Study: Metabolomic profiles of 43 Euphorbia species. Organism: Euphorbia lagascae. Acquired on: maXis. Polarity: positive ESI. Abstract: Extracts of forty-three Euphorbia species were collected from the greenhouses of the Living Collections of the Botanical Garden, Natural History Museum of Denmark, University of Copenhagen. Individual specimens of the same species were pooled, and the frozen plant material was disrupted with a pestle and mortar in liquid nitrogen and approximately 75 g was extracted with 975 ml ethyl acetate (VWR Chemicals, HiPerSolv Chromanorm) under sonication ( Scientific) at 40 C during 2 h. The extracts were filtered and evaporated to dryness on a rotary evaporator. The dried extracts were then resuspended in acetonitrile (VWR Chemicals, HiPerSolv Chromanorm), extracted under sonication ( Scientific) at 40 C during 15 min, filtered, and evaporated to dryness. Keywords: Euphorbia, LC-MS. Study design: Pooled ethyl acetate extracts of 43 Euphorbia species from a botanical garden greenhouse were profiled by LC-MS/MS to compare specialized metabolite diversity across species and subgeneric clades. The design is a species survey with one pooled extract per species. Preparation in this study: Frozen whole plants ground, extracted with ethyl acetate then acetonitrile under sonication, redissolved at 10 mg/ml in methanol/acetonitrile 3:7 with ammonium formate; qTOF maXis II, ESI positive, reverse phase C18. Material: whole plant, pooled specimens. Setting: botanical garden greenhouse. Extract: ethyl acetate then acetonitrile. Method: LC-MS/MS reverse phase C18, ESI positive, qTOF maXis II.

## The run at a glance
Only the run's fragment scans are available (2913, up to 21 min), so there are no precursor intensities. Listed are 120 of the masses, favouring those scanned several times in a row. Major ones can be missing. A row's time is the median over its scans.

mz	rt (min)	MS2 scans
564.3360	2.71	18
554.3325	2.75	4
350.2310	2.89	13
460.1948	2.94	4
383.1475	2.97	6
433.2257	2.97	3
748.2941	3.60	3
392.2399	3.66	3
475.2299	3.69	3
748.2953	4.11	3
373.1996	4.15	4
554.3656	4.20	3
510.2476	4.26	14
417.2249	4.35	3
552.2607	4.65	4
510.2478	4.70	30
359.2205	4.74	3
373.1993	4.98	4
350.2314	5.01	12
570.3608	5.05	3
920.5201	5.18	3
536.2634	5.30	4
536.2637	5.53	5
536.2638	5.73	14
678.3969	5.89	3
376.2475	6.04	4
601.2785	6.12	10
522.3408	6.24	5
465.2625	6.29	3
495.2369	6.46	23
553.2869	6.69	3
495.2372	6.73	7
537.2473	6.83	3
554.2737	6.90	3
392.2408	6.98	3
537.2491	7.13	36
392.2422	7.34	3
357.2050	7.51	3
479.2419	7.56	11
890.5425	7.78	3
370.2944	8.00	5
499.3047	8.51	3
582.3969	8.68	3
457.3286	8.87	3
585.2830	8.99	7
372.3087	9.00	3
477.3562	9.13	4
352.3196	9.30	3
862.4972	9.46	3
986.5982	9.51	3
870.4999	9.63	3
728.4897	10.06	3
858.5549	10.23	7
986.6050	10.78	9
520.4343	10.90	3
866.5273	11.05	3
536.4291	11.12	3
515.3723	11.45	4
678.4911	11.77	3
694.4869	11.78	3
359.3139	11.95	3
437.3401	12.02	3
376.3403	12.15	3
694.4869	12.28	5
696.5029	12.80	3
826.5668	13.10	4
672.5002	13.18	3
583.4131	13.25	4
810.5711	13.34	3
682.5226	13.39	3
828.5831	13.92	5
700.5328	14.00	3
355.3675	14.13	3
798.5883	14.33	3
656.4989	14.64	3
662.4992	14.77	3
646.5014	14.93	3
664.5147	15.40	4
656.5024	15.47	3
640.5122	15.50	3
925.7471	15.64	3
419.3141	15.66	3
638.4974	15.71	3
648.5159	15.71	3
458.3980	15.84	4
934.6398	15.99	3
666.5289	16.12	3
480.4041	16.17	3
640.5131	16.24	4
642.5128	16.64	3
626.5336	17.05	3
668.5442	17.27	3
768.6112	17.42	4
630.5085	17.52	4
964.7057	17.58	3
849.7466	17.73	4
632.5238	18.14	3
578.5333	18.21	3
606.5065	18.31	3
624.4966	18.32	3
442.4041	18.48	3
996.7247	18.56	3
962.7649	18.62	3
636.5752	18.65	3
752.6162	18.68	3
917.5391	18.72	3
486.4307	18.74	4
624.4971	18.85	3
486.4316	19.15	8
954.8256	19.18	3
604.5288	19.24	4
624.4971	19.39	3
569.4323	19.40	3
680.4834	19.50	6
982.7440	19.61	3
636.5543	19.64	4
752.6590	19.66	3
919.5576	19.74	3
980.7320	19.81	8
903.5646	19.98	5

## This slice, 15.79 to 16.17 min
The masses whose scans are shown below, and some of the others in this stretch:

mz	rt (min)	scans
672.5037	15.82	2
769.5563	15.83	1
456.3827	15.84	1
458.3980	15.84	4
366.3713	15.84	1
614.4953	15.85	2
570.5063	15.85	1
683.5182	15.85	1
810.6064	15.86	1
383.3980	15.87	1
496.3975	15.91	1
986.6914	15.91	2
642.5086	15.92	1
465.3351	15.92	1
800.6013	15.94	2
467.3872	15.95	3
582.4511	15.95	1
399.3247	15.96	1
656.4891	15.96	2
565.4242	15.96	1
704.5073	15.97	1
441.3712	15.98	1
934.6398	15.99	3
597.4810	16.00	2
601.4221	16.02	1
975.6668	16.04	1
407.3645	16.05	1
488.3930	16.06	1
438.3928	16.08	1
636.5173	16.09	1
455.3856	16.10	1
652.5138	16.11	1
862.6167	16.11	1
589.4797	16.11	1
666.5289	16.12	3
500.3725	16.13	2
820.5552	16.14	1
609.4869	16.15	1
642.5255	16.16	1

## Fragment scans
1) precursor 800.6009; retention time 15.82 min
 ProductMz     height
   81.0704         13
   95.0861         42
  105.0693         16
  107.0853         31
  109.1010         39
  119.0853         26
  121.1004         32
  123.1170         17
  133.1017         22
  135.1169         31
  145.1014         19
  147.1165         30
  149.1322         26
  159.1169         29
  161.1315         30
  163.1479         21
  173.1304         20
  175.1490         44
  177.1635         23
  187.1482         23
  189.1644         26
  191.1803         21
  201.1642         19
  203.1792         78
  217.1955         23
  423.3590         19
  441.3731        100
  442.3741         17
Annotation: Low-mass fragments fit 173.1304 C13H17+, 119.0853 C9H11+, 109.1010 C8H13+, 107.0853 C8H11+, 105.0693 C8H9+.

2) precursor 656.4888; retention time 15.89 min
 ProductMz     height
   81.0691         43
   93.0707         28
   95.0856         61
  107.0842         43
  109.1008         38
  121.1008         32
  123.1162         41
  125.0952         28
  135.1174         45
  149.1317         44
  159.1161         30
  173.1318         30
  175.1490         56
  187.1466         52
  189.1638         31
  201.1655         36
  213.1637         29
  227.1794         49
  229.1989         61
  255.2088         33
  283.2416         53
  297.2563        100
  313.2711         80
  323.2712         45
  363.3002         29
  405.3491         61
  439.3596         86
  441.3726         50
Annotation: Low-mass fragments fit 173.1318 C13H17+, 159.1161 C12H15+, 125.0952 C8H13O+, 123.1162 C9H15+, 109.1008 C8H13+, 107.0842 C8H11+, 95.0856 C7H11+, 81.0691 C6H9+. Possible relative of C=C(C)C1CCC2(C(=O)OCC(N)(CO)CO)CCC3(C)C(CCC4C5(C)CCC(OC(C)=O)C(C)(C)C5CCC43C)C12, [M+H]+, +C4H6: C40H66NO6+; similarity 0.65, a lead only.

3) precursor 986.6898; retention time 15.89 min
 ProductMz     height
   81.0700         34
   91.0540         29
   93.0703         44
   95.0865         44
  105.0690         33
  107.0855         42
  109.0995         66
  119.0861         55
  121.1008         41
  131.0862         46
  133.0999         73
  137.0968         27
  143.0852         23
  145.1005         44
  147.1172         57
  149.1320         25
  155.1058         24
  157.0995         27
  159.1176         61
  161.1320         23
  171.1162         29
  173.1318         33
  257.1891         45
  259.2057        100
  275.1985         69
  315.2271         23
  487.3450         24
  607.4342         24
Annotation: Low-mass fragments fit 173.1318 C13H17+, 171.1162 C13H15+, 157.0995 C12H13+, 155.1058 C9H15O2+, 145.1005 C11H13+, 143.0852 C11H11+, 109.0995 C8H13+, 107.0855 C8H11+, 105.0690 C8H9+, 91.0540 C7H7+, 81.0700 C6H9+. Often a marker: 91.0540 (benzyl or tropylium); isomers are possible.

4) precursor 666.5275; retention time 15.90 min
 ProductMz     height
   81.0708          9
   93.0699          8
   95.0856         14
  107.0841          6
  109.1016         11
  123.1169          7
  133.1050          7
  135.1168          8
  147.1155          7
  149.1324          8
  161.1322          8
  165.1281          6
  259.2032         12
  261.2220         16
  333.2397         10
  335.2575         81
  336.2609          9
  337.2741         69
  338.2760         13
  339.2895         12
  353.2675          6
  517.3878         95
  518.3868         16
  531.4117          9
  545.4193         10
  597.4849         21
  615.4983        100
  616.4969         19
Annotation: Low-mass fragments fit 107.0841 C8H11+, 95.0856 C7H11+, 93.0699 C7H9+.

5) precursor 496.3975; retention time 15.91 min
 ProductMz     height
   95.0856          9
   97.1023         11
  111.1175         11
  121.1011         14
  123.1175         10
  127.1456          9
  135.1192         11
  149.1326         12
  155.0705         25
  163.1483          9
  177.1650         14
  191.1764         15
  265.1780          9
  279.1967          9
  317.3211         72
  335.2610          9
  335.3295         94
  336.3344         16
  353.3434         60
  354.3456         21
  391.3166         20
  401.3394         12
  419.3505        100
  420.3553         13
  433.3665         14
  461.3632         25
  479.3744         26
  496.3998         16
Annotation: Low-mass fragments fit 95.0856 C7H11+.

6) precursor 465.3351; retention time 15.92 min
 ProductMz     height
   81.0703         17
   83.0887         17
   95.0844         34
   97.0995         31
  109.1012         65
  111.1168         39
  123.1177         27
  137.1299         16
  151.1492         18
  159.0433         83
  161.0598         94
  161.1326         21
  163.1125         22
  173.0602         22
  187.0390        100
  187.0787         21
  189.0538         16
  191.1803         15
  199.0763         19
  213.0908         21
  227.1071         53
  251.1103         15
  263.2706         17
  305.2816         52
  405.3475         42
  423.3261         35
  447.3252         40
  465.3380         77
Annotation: Low-mass fragments fit 111.1168 C8H15+, 109.1012 C8H13+, 95.0844 C7H11+.

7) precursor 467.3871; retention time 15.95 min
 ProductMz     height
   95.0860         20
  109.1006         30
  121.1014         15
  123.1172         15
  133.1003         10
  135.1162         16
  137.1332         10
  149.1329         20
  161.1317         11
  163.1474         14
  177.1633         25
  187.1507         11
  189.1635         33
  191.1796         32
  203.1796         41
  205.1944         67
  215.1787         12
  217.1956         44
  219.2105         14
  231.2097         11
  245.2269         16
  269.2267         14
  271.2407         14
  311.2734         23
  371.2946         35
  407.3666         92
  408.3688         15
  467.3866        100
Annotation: Ion formula probably C32H51O2+. This spectrum alone may not be enough to confirm it.

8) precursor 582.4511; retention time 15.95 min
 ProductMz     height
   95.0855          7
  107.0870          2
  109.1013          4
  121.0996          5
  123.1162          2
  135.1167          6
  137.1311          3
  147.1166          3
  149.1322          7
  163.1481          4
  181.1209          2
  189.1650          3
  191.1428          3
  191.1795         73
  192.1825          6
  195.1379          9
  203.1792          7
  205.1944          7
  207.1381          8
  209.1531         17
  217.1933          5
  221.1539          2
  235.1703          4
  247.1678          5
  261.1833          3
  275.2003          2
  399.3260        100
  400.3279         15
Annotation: Low-mass fragments fit 95.0855 C7H11+.

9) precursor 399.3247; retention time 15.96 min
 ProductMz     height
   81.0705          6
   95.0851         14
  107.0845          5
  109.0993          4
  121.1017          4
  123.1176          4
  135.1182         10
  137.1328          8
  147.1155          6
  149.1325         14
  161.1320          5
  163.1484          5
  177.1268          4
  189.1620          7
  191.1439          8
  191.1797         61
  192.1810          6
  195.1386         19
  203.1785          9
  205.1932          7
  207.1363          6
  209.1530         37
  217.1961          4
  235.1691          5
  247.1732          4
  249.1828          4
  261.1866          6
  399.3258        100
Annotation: Low-mass fragments fit 107.0845 C8H11+, 95.0851 C7H11+.

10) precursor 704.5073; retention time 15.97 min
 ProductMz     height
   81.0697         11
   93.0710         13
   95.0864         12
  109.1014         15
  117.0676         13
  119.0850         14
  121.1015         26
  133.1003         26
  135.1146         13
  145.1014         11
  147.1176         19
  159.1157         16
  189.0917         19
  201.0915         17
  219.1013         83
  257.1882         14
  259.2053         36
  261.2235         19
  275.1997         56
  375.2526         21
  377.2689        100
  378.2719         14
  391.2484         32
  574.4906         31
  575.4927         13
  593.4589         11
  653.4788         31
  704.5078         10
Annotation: Low-mass fragments fit 159.1157 C12H15+, 119.0850 C9H11+, 81.0697 C6H9+.

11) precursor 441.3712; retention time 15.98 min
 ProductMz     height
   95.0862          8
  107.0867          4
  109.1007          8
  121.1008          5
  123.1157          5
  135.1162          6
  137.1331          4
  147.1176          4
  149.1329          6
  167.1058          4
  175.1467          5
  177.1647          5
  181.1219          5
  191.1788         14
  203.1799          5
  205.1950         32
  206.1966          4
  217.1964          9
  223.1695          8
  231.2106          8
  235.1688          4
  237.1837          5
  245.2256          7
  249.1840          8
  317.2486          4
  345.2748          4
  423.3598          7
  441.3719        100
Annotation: Likely formula C30H48O2 ([M+H]+, ion C30H49O2+).

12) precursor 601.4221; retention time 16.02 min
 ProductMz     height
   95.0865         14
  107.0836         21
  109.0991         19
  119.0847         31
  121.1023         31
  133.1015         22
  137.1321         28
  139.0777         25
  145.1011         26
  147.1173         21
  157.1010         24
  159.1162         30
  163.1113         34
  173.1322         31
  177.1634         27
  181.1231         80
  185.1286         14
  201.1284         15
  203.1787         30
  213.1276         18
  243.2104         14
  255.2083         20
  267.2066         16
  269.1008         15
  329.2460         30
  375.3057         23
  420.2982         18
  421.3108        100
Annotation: Low-mass fragments fit 163.1113 C11H15O+, 159.1162 C12H15+, 137.1321 C10H17+, 119.0847 C9H11+.

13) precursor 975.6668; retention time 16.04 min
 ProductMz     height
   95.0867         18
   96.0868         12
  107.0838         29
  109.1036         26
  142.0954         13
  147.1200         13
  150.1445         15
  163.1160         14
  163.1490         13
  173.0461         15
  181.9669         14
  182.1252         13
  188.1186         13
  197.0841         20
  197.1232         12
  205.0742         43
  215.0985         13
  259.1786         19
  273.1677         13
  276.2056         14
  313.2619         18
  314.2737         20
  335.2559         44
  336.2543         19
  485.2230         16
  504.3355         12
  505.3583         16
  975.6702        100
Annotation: Low-mass fragments fit 107.0838 C8H11+.

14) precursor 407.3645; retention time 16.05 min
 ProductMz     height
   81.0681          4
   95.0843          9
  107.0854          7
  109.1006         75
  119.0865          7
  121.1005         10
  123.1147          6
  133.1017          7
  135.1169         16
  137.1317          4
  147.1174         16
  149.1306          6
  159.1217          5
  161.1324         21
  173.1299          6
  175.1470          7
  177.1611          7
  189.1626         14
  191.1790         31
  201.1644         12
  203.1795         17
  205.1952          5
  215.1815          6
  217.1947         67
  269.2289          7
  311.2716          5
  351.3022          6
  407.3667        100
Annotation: Low-mass fragments fit 137.1317 C10H17+, 109.1006 C8H13+, 107.0854 C8H11+, 95.0843 C7H11+.

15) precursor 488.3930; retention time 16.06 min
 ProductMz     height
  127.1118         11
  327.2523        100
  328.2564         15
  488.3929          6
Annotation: Ion formula probably C27H54NO6+.
Fragment ions: m/z 488.3929 C27H54NO6+ (precursor); m/z 327.2523 C19H35O4+

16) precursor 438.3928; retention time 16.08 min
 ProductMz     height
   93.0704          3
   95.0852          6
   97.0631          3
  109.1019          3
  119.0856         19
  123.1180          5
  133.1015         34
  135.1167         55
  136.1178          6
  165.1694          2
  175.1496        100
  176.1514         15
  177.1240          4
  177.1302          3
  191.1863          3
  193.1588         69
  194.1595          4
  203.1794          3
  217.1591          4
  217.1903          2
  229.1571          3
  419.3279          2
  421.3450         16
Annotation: Low-mass fragments fit 95.0852 C7H11+.

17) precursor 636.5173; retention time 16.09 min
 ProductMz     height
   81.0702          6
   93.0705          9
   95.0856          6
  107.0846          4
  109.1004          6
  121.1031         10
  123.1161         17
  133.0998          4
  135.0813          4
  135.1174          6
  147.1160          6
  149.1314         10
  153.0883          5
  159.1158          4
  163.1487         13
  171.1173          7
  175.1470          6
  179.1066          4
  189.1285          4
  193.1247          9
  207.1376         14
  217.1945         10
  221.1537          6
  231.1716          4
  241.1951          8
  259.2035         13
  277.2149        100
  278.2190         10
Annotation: Likely formula C38H66O6 ([M+NH4]+, ion C38H70NO6+). Estimated probability 0.85.
Fragment ions: m/z 277.2149 C18H29O2+; m/z 259.2035 C18H27O+; m/z 231.1716 C16H23O+; m/z 217.1945 C16H25+; m/z 175.1470 C13H19+; m/z 159.1158 C12H15+; m/z 123.1161 C9H15+; m/z 109.1004 C8H13+; m/z 95.0856 C7H11+; m/z 81.0702 C6H9+

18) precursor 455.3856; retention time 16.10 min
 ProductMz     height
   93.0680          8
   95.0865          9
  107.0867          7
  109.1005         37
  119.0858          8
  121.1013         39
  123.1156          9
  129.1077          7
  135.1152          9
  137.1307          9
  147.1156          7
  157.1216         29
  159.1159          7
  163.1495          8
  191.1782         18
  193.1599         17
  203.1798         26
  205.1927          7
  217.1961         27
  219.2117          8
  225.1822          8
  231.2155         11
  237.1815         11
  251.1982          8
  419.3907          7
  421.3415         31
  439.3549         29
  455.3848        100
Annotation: Ion formula probably C31H51O2+.

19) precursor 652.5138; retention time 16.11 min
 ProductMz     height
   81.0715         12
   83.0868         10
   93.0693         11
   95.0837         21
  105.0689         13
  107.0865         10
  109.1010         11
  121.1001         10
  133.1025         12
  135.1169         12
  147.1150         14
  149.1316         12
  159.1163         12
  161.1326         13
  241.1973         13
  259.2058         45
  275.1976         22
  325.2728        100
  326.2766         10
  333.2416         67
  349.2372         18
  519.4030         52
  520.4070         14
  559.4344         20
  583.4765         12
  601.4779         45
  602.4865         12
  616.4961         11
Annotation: Low-mass fragments fit 159.1163 C12H15+, 109.1010 C8H13+, 105.0689 C8H9+, 93.0693 C7H9+.

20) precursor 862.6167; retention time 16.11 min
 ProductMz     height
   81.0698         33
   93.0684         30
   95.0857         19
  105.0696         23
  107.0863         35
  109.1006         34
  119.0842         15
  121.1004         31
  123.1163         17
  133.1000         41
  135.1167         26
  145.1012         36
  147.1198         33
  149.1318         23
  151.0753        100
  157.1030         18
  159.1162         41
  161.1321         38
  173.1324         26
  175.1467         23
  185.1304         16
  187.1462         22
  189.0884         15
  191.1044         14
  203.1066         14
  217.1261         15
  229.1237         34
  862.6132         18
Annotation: Low-mass fragments fit 159.1162 C12H15+, 123.1163 C9H15+, 119.0842 C9H11+, 109.1006 C8H13+, 105.0696 C8H9+, 95.0857 C7H11+, 93.0684 C7H9+, 81.0698 C6H9+.

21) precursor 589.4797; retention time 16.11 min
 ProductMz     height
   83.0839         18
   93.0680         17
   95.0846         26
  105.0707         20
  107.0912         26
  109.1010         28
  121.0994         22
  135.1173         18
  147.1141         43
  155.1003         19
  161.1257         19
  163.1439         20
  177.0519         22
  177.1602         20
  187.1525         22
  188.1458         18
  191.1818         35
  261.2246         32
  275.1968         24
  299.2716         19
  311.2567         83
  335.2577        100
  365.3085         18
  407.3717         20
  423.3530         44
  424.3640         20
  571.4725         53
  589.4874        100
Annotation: Low-mass fragments fit 109.1010 C8H13+, 95.0846 C7H11+.

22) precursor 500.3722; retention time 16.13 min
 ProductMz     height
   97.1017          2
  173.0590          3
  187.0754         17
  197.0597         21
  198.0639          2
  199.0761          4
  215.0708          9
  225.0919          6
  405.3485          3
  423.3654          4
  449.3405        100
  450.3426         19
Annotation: Ion formula probably C31H50NO4+.

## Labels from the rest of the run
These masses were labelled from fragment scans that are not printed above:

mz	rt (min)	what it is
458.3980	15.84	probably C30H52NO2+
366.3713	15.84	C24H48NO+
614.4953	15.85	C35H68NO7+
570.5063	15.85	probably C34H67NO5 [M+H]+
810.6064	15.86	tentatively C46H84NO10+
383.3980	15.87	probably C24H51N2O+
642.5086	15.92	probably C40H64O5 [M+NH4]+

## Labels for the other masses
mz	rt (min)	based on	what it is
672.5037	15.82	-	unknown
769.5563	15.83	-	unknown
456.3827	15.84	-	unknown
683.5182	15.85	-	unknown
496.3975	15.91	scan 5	unknown
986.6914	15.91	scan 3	unknown
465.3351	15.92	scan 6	unknown
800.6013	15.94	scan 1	unknown
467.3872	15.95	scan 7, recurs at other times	tentatively C32H51O2+ (perhaps background, or a peak's tail)
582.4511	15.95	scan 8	unknown
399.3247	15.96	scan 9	unknown
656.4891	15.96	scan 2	unknown
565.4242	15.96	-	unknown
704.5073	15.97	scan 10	unknown
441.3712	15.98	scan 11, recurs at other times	probably C30H48O2 [M+H]+ (perhaps background, or a peak's tail)
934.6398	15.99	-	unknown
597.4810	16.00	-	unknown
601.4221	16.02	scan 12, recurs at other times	unknown (perhaps background, or a peak's tail)
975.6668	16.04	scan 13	unknown
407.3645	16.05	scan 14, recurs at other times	unknown (perhaps background, or a peak's tail)
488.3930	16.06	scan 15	tentatively C27H54NO6+
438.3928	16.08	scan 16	unknown
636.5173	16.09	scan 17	probably C38H66O6 [M+NH4]+
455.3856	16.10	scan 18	tentatively C31H51O2+
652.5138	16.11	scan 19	unknown
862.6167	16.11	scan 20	unknown
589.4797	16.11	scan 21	unknown
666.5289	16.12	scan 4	unknown
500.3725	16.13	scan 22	tentatively C31H50NO4+
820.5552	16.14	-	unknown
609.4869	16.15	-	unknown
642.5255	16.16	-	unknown